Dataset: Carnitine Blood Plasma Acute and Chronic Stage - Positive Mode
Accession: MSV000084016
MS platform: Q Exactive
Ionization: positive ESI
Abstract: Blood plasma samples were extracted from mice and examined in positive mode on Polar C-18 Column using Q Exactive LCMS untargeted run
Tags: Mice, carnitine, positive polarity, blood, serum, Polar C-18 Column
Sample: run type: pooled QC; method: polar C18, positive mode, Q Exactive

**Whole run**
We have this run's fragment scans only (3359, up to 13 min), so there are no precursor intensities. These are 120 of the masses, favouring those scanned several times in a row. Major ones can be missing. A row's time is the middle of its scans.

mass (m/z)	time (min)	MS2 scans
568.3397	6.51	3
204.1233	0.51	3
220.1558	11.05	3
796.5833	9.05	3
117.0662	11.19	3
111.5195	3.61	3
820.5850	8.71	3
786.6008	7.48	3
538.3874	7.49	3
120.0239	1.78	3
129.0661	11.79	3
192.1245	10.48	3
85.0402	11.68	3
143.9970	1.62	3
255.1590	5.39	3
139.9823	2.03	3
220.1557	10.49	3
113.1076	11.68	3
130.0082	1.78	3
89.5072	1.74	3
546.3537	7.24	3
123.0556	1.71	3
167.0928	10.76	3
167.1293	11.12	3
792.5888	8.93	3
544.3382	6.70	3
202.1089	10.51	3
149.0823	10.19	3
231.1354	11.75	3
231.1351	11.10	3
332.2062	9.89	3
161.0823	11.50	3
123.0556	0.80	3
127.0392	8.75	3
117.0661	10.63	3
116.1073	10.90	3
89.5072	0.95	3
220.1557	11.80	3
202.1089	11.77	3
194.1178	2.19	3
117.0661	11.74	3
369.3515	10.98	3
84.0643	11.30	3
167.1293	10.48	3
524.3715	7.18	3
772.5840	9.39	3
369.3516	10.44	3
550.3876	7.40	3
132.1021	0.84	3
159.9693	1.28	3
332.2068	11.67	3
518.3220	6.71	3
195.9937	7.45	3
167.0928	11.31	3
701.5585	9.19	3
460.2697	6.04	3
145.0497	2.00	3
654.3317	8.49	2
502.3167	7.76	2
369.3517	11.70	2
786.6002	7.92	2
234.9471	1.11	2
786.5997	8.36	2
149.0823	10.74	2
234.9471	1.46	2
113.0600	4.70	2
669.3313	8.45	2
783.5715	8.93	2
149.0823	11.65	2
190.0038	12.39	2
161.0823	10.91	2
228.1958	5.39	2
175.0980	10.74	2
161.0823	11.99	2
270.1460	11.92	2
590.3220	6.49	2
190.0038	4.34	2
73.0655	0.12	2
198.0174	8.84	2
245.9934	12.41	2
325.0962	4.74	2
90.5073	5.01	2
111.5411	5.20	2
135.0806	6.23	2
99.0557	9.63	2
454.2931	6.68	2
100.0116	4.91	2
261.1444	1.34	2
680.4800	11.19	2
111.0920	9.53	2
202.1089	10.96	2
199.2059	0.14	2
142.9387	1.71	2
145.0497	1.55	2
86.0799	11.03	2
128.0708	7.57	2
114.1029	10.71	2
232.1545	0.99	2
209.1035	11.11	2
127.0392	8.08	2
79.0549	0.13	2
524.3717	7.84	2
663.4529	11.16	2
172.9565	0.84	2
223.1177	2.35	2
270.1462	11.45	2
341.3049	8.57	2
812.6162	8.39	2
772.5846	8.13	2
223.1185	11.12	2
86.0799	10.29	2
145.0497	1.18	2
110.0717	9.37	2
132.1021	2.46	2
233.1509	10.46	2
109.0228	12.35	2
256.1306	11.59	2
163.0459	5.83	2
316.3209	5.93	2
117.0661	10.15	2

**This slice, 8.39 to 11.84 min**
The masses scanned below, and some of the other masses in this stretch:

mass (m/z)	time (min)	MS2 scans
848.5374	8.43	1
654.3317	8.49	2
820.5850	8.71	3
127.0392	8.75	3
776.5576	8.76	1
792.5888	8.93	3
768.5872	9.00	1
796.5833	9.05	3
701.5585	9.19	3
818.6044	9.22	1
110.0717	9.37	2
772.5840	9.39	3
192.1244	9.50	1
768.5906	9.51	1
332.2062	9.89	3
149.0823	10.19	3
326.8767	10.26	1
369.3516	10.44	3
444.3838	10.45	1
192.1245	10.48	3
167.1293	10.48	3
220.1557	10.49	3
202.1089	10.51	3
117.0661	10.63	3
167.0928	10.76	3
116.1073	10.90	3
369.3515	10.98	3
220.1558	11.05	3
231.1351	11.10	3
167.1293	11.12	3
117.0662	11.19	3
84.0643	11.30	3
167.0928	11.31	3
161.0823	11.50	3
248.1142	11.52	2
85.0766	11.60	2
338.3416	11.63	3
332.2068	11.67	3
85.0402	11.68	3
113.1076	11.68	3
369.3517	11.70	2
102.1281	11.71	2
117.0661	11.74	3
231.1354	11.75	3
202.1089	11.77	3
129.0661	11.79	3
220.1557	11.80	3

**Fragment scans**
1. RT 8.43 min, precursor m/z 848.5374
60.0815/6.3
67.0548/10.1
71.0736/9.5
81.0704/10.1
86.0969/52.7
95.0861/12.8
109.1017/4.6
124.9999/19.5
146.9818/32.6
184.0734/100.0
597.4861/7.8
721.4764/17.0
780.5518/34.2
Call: By mass alone: 95.0861 C7H11+, 86.0969 C5H12N+, 81.0704 C6H9+, 67.0548 C5H7+, 60.0815 C3H10N+. No confident formula. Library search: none.

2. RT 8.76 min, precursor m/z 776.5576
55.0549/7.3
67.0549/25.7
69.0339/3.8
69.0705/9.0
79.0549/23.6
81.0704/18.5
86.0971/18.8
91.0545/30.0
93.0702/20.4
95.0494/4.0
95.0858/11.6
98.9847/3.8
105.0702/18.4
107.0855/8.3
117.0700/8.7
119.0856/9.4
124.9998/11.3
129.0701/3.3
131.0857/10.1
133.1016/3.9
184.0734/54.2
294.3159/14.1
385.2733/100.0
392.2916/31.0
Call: The ion is C45H79NO7P+. Confidence 1.00. Likely class: Glycerophospholipids.
Annotated peaks: 392.2916: C20H43NO4P+; 294.3159: C20H40N+; 184.0734: C5H15NO4P+; 131.0857: C10H11+; 124.9998: C2H6O4P+; 119.0856: C9H11+; 117.0700: C9H9+; 107.0855: C8H11+; 105.0702: C8H9+; 95.0858: C7H11+; 93.0702: C7H9+; 91.0545: C7H7+; 86.0971: C5H12N+; 81.0704: C6H9+; 79.0549: C6H7+; 69.0705: C5H9+; 67.0549: C5H7+; 55.0549: C4H7+

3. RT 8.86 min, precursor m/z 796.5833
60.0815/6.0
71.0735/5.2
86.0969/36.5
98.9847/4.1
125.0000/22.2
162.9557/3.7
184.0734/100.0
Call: The ion is C45H83NO8P+. Confidence 0.94. Likely class: Glycerophospholipids.
Annotated peaks: 184.0734: C5H15NO4P+; 125.0000: C2H6O4P+; 98.9847: H4O4P+; 86.0969: C5H12N+; 60.0815: C3H10N+

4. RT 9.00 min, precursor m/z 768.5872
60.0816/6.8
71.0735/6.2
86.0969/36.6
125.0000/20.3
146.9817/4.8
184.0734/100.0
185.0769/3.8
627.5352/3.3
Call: The ion is C44H83NO7P+. Confidence 0.96. Likely class: Glycerophospholipids.
Annotated peaks: 184.0734: C5H15NO4P+; 125.0000: C2H6O4P+; 86.0969: C5H12N+; 60.0816: C3H10N+

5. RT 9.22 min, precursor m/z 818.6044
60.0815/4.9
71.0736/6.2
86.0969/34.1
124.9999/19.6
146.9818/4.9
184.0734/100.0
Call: Likely formula C48H84NO7P ([M+H]+, ion C48H85NO7P+). Confidence 0.91. Likely class: Glycerophospholipids.
Annotated peaks: 184.0734: C5H15NO4P+; 124.9999: C2H6O4P+; 86.0969: C5H12N+; 60.0815: C3H10N+

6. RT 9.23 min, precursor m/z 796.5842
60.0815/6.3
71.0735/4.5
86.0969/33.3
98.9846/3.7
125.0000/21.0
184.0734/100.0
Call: The ion is C45H83NO8P+. Confidence 0.94. Likely class: Glycerophospholipids.
Annotated peaks: 184.0734: C5H15NO4P+; 125.0000: C2H6O4P+; 86.0969: C5H12N+; 60.0815: C3H10N+

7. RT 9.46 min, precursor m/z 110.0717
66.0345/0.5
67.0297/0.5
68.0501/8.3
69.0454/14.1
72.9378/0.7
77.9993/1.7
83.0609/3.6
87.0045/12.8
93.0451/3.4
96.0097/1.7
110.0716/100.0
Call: The ion is C5H8N3+. Confidence 1.00.
Annotated peaks: 110.0716: C5H8N3+ (precursor); 93.0451: C5H5N2+; 83.0609: C4H7N2+; 69.0454: C3H5N2+; 68.0501: C4H6N+

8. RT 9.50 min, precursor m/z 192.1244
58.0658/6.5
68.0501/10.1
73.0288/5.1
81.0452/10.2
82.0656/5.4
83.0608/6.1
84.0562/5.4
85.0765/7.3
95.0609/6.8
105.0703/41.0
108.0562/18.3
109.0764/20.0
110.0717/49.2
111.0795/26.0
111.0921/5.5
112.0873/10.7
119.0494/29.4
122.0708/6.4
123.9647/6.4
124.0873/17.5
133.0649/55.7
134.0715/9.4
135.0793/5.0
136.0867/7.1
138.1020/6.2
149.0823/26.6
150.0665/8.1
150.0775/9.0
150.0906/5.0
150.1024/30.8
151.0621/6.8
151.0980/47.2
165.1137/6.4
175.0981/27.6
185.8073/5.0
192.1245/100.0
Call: The ion is C9H14N5+. Confidence 1.00.
Annotated peaks: 192.1245: C9H14N5+ (precursor); 175.0981: C9H11N4+; 165.1137: C8H13N4+; 151.0980: C7H11N4+; 150.1024: C8H12N3+; 150.0775: C6H8N5+; 149.0823: C7H9N4+; 136.0867: C7H10N3+; 134.0715: C7H8N3+; 124.0873: C6H10N3+; 122.0708: C6H8N3+; 112.0873: C5H10N3+; 111.0921: C6H11N2+; 110.0717: C5H8N3+; 109.0764: C6H9N2+; 108.0562: C5H6N3+; 95.0609: C5H7N2+; 85.0765: C4H9N2+; 84.0562: C3H6N3+; 83.0608: C4H7N2+; 82.0656: C5H8N+; 81.0452: C4H5N2+; 68.0501: C4H6N+; 58.0658: C3H8N+

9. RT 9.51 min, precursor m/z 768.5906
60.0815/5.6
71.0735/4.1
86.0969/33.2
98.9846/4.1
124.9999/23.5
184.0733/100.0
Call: The ion is C44H83NO7P+. Confidence 0.96. Likely class: Glycerophospholipids.
Annotated peaks: 184.0733: C5H15NO4P+; 124.9999: C2H6O4P+; 98.9846: H4O4P+; 86.0969: C5H12N+; 60.0815: C3H10N+

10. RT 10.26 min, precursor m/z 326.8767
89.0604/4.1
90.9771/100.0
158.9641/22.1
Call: Likely inorganic or metal-containing ion. Confidence 0.80.

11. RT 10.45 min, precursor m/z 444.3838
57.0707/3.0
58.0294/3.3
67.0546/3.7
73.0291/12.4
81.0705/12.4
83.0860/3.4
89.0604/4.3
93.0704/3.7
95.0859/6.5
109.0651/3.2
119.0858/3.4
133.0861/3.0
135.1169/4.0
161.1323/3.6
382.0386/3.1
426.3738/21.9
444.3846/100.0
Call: The ion is C29H50NO2+. Confidence 0.99.
Annotated peaks: 444.3846: C29H50NO2+ (precursor); 426.3738: C29H48NO+; 161.1323: C12H17+; 135.1169: C10H15+; 119.0858: C9H11+; 109.0651: C7H9O+; 95.0859: C7H11+; 93.0704: C7H9+; 83.0860: C6H11+; 81.0705: C6H9+; 73.0291: C3H5O2+; 67.0546: C5H7+; 58.0294: C2H4NO+; 57.0707: C4H9+

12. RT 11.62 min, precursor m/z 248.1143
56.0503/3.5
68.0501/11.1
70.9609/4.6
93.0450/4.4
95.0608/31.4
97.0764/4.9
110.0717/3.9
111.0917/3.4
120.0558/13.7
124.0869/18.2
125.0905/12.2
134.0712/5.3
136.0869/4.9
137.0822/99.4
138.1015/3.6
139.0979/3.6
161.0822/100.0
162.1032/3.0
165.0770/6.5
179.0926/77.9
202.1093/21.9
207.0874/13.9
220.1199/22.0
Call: Ion formula probably C11H14N5O2+. Confidence 0.61.
Annotated peaks: 220.1199: C10H14N5O+; 207.0874: C9H11N4O2+; 202.1093: C10H12N5+; 179.0926: C8H11N4O+; 165.0770: C7H9N4O+; 161.0822: C8H9N4+; 137.0822: C6H9N4+; 136.0869: C7H10N3+; 134.0712: C7H8N3+; 124.0869: C6H10N3+; 120.0558: C6H6N3+; 97.0764: C5H9N2+; 95.0608: C5H7N2+; 93.0450: C5H5N2+; 68.0501: C4H6N+

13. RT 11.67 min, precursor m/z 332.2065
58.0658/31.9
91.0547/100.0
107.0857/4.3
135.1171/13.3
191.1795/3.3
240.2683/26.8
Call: Tentative formulas, best first: C16H30NO6+ 0.77. Under C16H30NO6+: fragments: 135.1171 C10H15+, 107.0857 C8H11+, 91.0547 C7H7+, 58.0658 C3H8N+. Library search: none.

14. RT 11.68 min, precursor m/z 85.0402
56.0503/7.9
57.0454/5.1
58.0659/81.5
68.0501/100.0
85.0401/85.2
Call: Ion formula probably C3H5N2O+. A better scan would help confirm this.

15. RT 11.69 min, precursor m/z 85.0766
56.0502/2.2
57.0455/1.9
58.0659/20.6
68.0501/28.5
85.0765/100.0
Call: Likely formula C4H8N2 ([M+H]+, ion C4H9N2+). Confidence 0.71.
Annotated peaks: 85.0765: C4H9N2+ (precursor); 68.0501: C4H6N+; 58.0659: C3H8N+; 57.0455: C2H5N2+; 56.0502: C3H6N+
Ranked candidates for C4H8N2 [M+H]+: 4-aminobutanenitrile, N#CCCCN: 0.06; 2-methylpropane-1,3-diimine, CC(C=N)C=N: 0.04; none of these: 0.90

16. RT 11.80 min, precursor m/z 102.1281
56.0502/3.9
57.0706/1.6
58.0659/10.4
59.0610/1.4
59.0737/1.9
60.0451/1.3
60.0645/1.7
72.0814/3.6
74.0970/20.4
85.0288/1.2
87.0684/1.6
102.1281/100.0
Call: [M+H]+ of C6H15N, probably Triethylamine, CCN(CC)CC. Confidence 0.75. Likely class: Organonitrogen compounds.
Annotated peaks: 102.1281: C6H16N+ (precursor); 74.0970: C4H12N+; 72.0814: C4H10N+; 58.0659: C3H8N+; 57.0706: C4H9+
Ranked candidates for C6H15N [M+H]+: Triethylamine, CCN(CC)CC: 0.75; none of these: 0.25

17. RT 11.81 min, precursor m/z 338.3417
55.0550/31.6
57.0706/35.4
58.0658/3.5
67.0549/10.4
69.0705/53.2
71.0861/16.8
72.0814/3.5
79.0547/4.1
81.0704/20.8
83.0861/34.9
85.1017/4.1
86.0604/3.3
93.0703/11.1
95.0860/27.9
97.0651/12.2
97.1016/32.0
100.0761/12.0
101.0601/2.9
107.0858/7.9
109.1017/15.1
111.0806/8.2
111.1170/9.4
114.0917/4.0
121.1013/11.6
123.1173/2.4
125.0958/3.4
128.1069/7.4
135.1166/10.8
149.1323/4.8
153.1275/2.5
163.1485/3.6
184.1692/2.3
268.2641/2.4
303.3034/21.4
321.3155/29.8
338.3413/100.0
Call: Likely formula C22H43NO ([M+H]+, ion C22H44NO+). Confidence 0.92. Likely class: Fatty Acyls.
Annotated peaks: 338.3413: C22H44NO+ (precursor); 321.3155: C22H41O+; 268.2641: C17H34NO+; 184.1692: C11H22NO+; 163.1485: C12H19+; 153.1275: C10H17O+; 149.1323: C11H17+; 135.1166: C10H15+; 128.1069: C7H14NO+; 125.0958: C8H13O+; 123.1173: C9H15+; 121.1013: C9H13+; 114.0917: C6H12NO+; 111.1170: C8H15+; 111.0806: C7H11O+; 109.1017: C8H13+; 107.0858: C8H11+; 100.0761: C5H10NO+; 97.1016: C7H13+; 97.0651: C6H9O+; 95.0860: C7H11+; 93.0703: C7H9+; 86.0604: C4H8NO+; 85.1017: C6H13+; 83.0861: C6H11+; 81.0704: C6H9+; 79.0547: C6H7+; 72.0814: C4H10N+; 71.0861: C5H11+; 69.0705: C5H9+; 67.0549: C5H7+; 58.0658: C3H8N+; 57.0706: C4H9+; 55.0550: C4H7+

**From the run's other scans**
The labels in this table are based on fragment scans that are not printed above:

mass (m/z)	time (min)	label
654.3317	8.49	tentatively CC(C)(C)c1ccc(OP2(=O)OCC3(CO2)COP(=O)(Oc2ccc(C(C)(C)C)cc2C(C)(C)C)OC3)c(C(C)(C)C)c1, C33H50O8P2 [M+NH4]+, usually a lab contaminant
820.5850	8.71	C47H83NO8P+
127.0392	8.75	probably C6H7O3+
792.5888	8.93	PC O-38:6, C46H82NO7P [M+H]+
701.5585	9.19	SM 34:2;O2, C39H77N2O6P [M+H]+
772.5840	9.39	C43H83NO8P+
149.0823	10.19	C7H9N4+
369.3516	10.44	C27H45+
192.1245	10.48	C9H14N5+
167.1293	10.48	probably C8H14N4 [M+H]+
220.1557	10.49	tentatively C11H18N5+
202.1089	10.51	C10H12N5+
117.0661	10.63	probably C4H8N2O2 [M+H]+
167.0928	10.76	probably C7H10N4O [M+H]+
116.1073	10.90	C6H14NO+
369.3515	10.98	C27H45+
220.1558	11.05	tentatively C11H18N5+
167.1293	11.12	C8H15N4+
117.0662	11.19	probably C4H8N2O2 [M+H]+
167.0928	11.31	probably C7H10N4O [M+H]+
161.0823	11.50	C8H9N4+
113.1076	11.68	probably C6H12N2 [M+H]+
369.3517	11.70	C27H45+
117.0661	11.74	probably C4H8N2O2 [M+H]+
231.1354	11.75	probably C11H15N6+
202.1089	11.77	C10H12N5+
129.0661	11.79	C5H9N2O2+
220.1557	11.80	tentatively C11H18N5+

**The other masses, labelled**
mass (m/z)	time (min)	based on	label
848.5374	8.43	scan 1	unknown
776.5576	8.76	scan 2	C45H79NO7P+
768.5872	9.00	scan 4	C44H83NO7P+
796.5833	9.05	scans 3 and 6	C45H83NO8P+
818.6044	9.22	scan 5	probably C48H84NO7P [M+H]+
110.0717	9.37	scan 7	C5H8N3+
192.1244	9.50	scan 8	C9H14N5+
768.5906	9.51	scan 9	C44H83NO7P+
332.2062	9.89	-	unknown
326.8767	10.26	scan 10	probably an inorganic or metal-containing ion
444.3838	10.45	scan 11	C29H50NO2+
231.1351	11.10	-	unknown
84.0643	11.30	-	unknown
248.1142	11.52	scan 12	tentatively C11H14N5O2+
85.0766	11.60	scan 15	probably C4H8N2 [M+H]+
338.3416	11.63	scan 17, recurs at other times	probably C22H43NO [M+H]+ (perhaps background, or a peak's tail)
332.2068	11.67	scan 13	unknown
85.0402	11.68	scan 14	tentatively C3H5N2O+
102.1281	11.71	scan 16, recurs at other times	likely Triethylamine, C6H15N [M+H]+, usually a lab contaminant (perhaps background, or a peak's tail)